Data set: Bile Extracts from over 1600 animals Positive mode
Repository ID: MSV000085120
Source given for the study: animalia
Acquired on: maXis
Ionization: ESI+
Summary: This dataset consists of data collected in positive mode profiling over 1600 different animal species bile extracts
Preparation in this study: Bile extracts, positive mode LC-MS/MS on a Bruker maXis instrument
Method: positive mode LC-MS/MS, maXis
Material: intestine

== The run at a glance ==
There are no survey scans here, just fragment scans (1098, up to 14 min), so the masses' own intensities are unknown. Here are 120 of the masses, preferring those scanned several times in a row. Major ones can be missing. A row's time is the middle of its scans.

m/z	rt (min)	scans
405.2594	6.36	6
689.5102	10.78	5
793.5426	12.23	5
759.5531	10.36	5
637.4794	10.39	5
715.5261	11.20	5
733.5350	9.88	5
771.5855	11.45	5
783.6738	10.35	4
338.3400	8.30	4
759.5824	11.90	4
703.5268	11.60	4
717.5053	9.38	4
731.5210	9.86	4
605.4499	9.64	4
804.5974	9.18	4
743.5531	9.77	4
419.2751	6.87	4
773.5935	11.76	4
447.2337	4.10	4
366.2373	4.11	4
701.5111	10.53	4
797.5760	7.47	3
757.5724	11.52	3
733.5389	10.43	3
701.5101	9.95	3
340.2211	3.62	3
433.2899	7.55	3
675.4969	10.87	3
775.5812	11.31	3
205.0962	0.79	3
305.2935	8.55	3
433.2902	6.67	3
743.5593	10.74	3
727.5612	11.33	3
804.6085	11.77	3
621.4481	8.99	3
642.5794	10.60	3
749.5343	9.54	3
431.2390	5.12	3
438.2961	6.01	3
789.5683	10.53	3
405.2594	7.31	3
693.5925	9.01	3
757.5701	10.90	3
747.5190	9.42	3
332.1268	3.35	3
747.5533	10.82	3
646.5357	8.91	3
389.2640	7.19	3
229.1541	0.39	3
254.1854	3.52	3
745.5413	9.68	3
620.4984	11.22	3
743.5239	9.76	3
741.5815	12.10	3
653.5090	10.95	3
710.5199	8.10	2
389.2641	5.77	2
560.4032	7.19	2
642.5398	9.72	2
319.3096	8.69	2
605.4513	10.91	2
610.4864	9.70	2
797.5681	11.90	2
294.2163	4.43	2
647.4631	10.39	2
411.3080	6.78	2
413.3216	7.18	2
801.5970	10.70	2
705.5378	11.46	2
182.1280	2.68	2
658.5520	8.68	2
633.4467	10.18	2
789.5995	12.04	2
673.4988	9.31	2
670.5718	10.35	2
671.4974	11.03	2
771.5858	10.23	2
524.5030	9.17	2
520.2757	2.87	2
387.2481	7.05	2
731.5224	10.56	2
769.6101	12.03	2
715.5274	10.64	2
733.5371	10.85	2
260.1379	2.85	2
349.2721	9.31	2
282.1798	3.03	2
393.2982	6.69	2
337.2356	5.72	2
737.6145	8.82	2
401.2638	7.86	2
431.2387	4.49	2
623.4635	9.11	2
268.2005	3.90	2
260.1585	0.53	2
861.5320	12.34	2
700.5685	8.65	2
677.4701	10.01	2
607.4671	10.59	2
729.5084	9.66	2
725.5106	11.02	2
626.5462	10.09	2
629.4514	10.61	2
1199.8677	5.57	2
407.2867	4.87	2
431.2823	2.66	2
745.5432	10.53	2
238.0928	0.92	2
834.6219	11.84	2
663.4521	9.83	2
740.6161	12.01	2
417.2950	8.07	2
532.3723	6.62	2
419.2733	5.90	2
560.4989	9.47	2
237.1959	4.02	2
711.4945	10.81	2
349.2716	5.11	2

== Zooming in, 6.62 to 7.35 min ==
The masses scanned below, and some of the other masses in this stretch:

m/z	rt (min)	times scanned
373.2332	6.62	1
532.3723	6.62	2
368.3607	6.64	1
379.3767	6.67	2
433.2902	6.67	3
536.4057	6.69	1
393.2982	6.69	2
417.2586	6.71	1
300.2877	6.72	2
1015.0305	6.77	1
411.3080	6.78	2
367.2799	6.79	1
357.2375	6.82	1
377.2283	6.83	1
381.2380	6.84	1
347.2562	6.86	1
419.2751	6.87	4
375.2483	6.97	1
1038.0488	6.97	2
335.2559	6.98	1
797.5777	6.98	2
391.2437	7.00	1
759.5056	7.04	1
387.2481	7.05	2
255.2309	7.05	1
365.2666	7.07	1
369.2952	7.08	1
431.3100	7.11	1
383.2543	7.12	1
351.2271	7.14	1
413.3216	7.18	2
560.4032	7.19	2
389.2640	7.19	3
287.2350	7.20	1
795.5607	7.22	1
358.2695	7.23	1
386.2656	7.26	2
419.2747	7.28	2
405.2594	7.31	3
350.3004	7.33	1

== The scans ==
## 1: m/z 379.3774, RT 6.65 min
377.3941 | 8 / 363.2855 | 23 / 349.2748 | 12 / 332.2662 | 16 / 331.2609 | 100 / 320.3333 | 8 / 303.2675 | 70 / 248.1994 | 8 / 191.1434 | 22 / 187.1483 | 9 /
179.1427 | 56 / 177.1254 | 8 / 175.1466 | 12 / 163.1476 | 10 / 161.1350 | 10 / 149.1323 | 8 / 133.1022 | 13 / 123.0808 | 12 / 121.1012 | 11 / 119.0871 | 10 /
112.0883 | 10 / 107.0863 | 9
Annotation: Low-mass fragments fit 163.1476 C12H19+, 149.1323 C11H17+, 121.1012 C9H13+, 107.0863 C8H11+.

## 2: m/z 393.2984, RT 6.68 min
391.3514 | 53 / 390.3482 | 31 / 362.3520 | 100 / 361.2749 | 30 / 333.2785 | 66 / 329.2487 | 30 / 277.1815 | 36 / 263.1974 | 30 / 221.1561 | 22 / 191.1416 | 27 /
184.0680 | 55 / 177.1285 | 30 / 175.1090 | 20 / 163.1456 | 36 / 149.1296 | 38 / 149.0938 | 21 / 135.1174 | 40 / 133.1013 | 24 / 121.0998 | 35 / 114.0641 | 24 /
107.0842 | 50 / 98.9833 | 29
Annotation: Best ion formula, uncertain: C24H41O4+. Some main peaks are unassigned, so the spectrum may be mixed.

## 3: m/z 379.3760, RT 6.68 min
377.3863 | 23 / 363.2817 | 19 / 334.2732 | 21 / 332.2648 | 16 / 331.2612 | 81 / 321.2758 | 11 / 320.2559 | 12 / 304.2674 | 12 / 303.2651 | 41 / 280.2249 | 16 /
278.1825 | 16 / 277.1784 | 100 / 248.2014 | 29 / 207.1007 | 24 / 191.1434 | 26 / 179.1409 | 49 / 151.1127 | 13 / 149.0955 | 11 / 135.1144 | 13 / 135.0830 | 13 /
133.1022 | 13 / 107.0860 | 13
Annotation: Low-mass fragments fit 151.1127 C10H15O+, 107.0860 C8H11+.

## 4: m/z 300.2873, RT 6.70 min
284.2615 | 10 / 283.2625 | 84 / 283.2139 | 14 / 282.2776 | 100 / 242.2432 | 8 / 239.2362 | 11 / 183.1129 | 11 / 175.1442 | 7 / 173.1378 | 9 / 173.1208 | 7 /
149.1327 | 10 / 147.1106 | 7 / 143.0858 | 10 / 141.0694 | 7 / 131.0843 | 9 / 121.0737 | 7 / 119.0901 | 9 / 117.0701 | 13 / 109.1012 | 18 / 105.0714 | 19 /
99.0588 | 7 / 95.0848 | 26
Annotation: Tentatively Palmitoylethanolamide, CCCCCCCCCCCCCCCC(=O)NCCO or a related isomer (C18H37NO2, [M+H]+).
Ranked candidates for C18H37NO2 [M+H]+:
- Palmitoylethanolamide, CCCCCCCCCCCCCCCC(=O)NCCO 26%
- none of these 74%
Assigned peaks:
- 283.2625: C18H35O2+ (NH3 lost)
- 282.2776: C18H36NO+ (H2O lost)
- 239.2362: C16H31O+ (C2H7NO lost)
- 149.1327: C11H17+
- 109.1012: C8H13+
- 95.0848: C7H11+

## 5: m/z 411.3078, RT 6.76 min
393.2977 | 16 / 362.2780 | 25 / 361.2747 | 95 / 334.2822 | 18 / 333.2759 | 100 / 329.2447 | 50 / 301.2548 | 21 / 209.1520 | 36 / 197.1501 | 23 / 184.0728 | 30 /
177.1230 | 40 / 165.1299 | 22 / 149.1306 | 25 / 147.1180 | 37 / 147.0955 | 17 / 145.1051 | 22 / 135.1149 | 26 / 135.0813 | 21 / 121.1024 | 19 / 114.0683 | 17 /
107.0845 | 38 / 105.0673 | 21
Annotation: Neutral losses: H2O to 393.2977.

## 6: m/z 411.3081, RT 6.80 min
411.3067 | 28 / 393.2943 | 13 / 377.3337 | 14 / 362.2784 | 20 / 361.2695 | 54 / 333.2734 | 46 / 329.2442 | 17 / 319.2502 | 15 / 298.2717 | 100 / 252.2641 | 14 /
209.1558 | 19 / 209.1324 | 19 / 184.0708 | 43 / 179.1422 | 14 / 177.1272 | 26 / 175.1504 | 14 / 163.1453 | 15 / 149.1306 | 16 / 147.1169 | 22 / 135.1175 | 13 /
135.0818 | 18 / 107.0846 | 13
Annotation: Low-mass fragments fit 147.1169 C11H15+, 135.1175 C10H15+.

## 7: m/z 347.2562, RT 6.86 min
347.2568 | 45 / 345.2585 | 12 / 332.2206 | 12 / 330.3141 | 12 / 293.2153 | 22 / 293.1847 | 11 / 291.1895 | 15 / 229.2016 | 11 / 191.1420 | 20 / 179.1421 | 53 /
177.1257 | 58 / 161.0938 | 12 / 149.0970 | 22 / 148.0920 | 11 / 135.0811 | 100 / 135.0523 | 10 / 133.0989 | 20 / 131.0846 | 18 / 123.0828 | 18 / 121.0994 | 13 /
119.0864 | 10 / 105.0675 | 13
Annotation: The ion is C22H35O3+.
Assigned peaks:
- 347.2568: precursor
- 191.1420: C13H19O+
- 179.1421: C12H19O+
- 177.1257: C12H17O+
- 149.0970: C10H13O+
- 135.0811: C9H11O+
- 131.0846: C10H11+
- 121.0994: C9H13+
- 119.0864: C9H11+

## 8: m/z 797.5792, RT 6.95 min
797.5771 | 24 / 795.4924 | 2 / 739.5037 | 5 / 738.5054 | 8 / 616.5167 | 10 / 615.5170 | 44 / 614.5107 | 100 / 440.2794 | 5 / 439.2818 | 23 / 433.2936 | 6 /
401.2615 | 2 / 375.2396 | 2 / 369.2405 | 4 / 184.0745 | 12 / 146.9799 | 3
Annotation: Best ion formula, uncertain: C42H83N2NaO8P+.
Assigned peaks:
- 797.5771: precursor
- 739.5037: C38H73N2NaO8P+ (C4H10 lost)
- 738.5054: C39H74NNaO8P+ (C3H9N lost)
- 440.2794: C20H43NO7P+

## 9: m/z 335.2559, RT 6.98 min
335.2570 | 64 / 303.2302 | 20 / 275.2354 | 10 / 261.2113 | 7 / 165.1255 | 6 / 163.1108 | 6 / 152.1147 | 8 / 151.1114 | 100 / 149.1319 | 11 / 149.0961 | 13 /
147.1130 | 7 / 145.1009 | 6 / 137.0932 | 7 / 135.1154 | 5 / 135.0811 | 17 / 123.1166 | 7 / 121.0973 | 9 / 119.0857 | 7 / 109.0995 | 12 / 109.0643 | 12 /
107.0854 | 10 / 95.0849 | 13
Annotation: The ion is C21H35O3+.
Assigned peaks:
- 335.2570: precursor
- 303.2302: C20H31O2+ (CH4O lost)
- 275.2354: C19H31O+ (C2H4O2 lost)
- 165.1255: C11H17O+
- 163.1108: C11H15O+
- 151.1114: C10H15O+
- 149.1319: C11H17+
- 149.0961: C10H13O+
- 145.1009: C11H13+
- 135.1154: C10H15+
- 135.0811: C9H11O+
- 123.1166: C9H15+
- 119.0857: C9H11+
- 109.0995: C8H13+
- 109.0643: C7H9O+
- 107.0854: C8H11+
- 95.0849: C7H11+

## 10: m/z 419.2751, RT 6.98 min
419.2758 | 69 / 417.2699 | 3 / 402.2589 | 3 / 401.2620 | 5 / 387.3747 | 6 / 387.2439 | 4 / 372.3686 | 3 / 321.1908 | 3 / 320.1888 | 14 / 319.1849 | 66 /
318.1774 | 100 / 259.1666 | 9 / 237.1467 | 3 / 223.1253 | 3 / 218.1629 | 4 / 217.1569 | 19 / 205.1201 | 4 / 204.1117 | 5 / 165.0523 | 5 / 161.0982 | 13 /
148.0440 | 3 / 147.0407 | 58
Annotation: Ion C23H40NaO5+, likely [M+Na]+ of C23H40O5; structure open.
Assigned peaks:
- 419.2758: precursor
- 401.2620: C23H38NaO4+ (H2O lost)
- 319.1849: C17H28NaO4+
- 259.1666: C15H24NaO2+
- 165.0523: C7H10NaO3+
- 147.0407: C7H8NaO2+

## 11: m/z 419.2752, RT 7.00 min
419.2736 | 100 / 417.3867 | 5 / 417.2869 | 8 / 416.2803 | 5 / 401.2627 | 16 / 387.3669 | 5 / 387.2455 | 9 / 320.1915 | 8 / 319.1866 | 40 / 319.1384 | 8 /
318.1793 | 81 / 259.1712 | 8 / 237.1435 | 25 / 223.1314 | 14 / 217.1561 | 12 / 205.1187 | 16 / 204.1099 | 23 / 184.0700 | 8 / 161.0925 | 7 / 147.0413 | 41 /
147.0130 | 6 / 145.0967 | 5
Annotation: Ion C23H40NaO5+, likely [M+Na]+ of C23H40O5; structure open. A better scan would help confirm this.
Assigned peaks:
- 419.2736: precursor
- 401.2627: C23H38NaO4+ (H2O lost)
- 387.2455: C22H36NaO4+ (CH4O lost)
- 319.1866: C17H28NaO4+
- 237.1435: C12H22NaO3+
- 205.1187: C11H18NaO2+
- 161.0925: C9H14NaO+
- 147.0413: C7H8NaO2+

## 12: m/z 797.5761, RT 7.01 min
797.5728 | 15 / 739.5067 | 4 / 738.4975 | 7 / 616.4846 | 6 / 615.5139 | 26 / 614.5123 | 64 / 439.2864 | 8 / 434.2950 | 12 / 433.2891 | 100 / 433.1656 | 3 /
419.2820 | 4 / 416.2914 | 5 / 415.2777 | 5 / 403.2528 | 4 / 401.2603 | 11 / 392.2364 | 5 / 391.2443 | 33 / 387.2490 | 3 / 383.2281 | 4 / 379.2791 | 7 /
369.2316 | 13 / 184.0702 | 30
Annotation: Best ion formula, uncertain: C44H82N2O8P+. Another ion of the same compound would help confirm this.

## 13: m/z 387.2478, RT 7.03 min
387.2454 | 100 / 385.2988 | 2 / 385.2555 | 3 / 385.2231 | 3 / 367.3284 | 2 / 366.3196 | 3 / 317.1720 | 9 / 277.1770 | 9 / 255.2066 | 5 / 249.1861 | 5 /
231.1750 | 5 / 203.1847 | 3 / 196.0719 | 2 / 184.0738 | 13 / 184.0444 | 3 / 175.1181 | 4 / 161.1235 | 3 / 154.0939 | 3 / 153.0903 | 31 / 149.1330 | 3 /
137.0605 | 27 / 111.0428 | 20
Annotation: Neutral losses: C5H8O4 to 255.2066. Low-mass fragments fit 149.1330 C11H17+. Ranked ion formulas (unconfirmed): C19H35N2O6+ 0.26.

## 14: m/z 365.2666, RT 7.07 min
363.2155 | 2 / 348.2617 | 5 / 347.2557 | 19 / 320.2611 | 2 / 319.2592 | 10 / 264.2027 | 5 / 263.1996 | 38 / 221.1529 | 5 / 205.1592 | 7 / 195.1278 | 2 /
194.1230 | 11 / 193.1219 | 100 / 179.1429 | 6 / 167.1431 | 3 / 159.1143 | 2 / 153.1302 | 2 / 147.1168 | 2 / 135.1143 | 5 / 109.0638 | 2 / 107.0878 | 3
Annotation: The ion is C22H37O4+.
Assigned peaks:
- 347.2557: C22H35O3+ (H2O lost)
- 319.2592: C21H35O2+ (CH2O2 lost)
- 263.1996: C17H27O2+
- 221.1529: C14H21O2+
- 205.1592: C14H21O+
- 193.1219: C12H17O2+
- 179.1429: C12H19O+

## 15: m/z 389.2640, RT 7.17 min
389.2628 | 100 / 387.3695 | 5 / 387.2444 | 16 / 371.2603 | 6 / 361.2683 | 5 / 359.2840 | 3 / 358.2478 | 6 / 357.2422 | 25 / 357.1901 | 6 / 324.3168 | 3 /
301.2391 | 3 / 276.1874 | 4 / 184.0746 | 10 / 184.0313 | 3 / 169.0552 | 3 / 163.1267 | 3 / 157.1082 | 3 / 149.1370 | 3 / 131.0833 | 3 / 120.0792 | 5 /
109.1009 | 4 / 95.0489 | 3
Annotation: Neutral losses: CO to 361.2683. Low-mass fragments fit 109.1009 C8H13+.

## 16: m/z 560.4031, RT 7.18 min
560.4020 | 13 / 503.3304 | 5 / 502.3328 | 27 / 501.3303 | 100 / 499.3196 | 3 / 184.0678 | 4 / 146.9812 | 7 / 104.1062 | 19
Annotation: Probably LPC O-20:0, C28H60NO6P, as [M+Na]+.
Assigned peaks:
- 560.4020: precursor
- 501.3303: C25H51NaO6P+ (C3H9N lost)
- 146.9812: C2H5NaO4P+
- 104.1062: C5H14NO+

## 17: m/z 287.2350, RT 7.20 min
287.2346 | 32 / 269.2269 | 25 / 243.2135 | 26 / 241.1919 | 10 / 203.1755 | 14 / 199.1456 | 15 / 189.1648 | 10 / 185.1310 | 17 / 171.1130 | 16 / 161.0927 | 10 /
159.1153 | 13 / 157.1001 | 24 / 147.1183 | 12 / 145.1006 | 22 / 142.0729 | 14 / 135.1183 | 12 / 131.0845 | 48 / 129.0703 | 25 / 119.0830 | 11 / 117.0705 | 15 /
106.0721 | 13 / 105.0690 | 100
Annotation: The ion is C20H31O+.
Assigned peaks:
- 287.2346: precursor
- 269.2269: C20H29+ (H2O lost)
- 241.1919: C18H25+ (C2H6O lost)
- 199.1456: C15H19+ (C5H12O lost)
- 189.1648: C14H21+ (C6H10O lost)
- 185.1310: C14H17+
- 159.1153: C12H15+
- 157.1001: C12H13+
- 145.1006: C11H13+
- 131.0845: C10H11+
- 129.0703: C10H9+
- 117.0705: C9H9+
- 105.0690: C8H9+

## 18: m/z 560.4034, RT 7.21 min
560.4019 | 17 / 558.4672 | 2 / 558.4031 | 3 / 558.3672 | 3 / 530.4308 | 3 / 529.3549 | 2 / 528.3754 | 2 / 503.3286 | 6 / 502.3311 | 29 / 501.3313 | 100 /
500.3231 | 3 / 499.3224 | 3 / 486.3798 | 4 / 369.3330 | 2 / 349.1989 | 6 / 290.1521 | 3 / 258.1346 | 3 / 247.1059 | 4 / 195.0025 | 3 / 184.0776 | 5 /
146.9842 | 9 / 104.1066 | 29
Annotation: Probably LPC O-20:0, C28H60NO6P, as [M+Na]+.
Assigned peaks:
- 560.4019: precursor
- 501.3313: C25H51NaO6P+ (C3H9N lost)
- 146.9842: C4H4O4P+
- 104.1066: C5H14NO+

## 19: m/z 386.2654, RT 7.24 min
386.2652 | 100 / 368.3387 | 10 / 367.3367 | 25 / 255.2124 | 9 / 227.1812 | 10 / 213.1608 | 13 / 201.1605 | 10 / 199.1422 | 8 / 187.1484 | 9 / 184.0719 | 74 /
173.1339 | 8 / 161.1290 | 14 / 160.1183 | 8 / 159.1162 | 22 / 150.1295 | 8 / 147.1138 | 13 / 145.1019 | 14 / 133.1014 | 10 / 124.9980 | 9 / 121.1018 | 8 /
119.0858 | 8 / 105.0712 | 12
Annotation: Low-mass fragments fit 159.1162 C12H15+, 133.1014 C10H13+, 121.1018 C9H13+, 119.0858 C9H11+.

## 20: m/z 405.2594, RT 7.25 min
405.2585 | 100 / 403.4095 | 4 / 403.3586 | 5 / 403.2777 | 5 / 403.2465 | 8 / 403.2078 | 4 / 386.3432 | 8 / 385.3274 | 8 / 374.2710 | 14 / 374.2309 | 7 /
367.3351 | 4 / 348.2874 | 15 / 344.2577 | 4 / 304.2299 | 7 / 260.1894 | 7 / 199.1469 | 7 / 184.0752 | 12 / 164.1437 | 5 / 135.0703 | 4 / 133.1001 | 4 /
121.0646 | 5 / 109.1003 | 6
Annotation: Low-mass fragments fit 164.1437 C11H18N+.

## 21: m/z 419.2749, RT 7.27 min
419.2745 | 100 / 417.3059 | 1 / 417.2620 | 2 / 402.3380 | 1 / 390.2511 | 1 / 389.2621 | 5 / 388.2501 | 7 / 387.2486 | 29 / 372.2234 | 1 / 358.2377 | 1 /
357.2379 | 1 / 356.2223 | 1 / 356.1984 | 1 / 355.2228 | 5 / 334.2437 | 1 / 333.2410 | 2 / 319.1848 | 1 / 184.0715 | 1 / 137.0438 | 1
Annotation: Best ion formula, uncertain: C23H40NaO5+.
Assigned peaks:
- 419.2745: precursor
- 389.2621: C22H38NaO4+ (CH2O lost)
- 387.2486: C22H36NaO4+ (CH4O lost)
- 137.0438: C4H9O5+

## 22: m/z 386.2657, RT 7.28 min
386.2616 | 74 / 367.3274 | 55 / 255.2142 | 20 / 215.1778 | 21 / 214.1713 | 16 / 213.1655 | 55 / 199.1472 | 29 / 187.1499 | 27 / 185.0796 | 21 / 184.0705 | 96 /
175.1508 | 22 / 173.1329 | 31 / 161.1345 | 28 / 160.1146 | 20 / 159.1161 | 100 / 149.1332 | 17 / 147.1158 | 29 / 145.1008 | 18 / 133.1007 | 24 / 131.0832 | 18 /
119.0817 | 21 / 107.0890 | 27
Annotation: Low-mass fragments fit 159.1161 C12H15+, 149.1332 C11H17+, 145.1008 C11H13+, 133.1007 C10H13+.

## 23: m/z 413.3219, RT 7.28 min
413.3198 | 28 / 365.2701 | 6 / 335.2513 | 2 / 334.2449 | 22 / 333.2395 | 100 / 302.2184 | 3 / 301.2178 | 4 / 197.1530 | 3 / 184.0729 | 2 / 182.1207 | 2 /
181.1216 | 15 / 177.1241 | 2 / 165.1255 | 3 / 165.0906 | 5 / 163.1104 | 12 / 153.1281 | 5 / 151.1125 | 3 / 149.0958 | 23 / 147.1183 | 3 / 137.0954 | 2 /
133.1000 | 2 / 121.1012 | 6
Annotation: Low-mass fragments fit 153.1281 C10H17O+, 121.1012 C9H13+.

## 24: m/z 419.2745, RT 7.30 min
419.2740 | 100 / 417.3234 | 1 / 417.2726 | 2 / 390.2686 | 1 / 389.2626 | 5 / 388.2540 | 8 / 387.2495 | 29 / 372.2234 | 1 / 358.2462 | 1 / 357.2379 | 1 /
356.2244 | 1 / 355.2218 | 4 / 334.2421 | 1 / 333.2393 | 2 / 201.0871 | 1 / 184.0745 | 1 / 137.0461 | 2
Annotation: Ion C23H40NaO5+, likely [M+Na]+ of C23H40O5; structure open.
Assigned peaks:
- 419.2740: precursor
- 389.2626: C22H38NaO4+ (CH2O lost)
- 387.2495: C22H36NaO4+ (CH4O lost)

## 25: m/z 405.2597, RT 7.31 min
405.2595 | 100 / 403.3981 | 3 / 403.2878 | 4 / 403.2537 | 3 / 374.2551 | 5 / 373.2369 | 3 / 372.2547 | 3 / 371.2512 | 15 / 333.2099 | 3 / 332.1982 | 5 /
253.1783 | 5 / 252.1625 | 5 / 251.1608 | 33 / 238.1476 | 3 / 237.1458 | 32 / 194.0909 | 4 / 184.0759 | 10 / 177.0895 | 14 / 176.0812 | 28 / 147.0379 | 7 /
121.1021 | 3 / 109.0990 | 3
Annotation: Low-mass fragments fit 121.1021 C9H13+.

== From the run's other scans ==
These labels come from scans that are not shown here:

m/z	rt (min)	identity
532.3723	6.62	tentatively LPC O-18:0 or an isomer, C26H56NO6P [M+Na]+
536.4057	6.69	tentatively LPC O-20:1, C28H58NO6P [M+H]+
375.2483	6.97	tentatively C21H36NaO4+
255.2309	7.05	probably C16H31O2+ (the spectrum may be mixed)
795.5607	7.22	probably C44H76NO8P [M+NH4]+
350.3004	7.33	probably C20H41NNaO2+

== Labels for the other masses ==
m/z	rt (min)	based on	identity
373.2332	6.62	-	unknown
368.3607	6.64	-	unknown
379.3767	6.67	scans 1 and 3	unknown
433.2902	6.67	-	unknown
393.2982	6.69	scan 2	tentatively C24H41O4+ (the spectrum may be mixed)
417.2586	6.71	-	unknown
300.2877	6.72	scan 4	tentatively Palmitoylethanolamide or an isomer, C18H37NO2 [M+H]+
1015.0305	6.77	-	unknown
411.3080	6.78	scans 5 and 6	unknown
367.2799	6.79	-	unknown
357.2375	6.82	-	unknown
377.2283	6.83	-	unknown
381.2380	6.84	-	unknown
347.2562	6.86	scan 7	C22H35O3+
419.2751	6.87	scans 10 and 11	probably C23H40O5 [M+Na]+
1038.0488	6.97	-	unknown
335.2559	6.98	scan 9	C21H35O3+
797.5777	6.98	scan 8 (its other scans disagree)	tentatively C42H83N2NaO8P+
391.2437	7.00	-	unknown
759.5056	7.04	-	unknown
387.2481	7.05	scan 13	unknown
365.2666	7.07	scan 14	C22H37O4+
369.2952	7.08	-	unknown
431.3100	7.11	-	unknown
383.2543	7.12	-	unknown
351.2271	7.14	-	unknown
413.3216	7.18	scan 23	unknown
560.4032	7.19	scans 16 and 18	likely LPC O-20:0, C28H60NO6P [M+Na]+
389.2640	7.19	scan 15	unknown
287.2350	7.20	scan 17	C20H31O+
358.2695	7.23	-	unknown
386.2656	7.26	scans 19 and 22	unknown
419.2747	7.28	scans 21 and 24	probably C23H40O5 [M+Na]+
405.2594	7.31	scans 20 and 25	unknown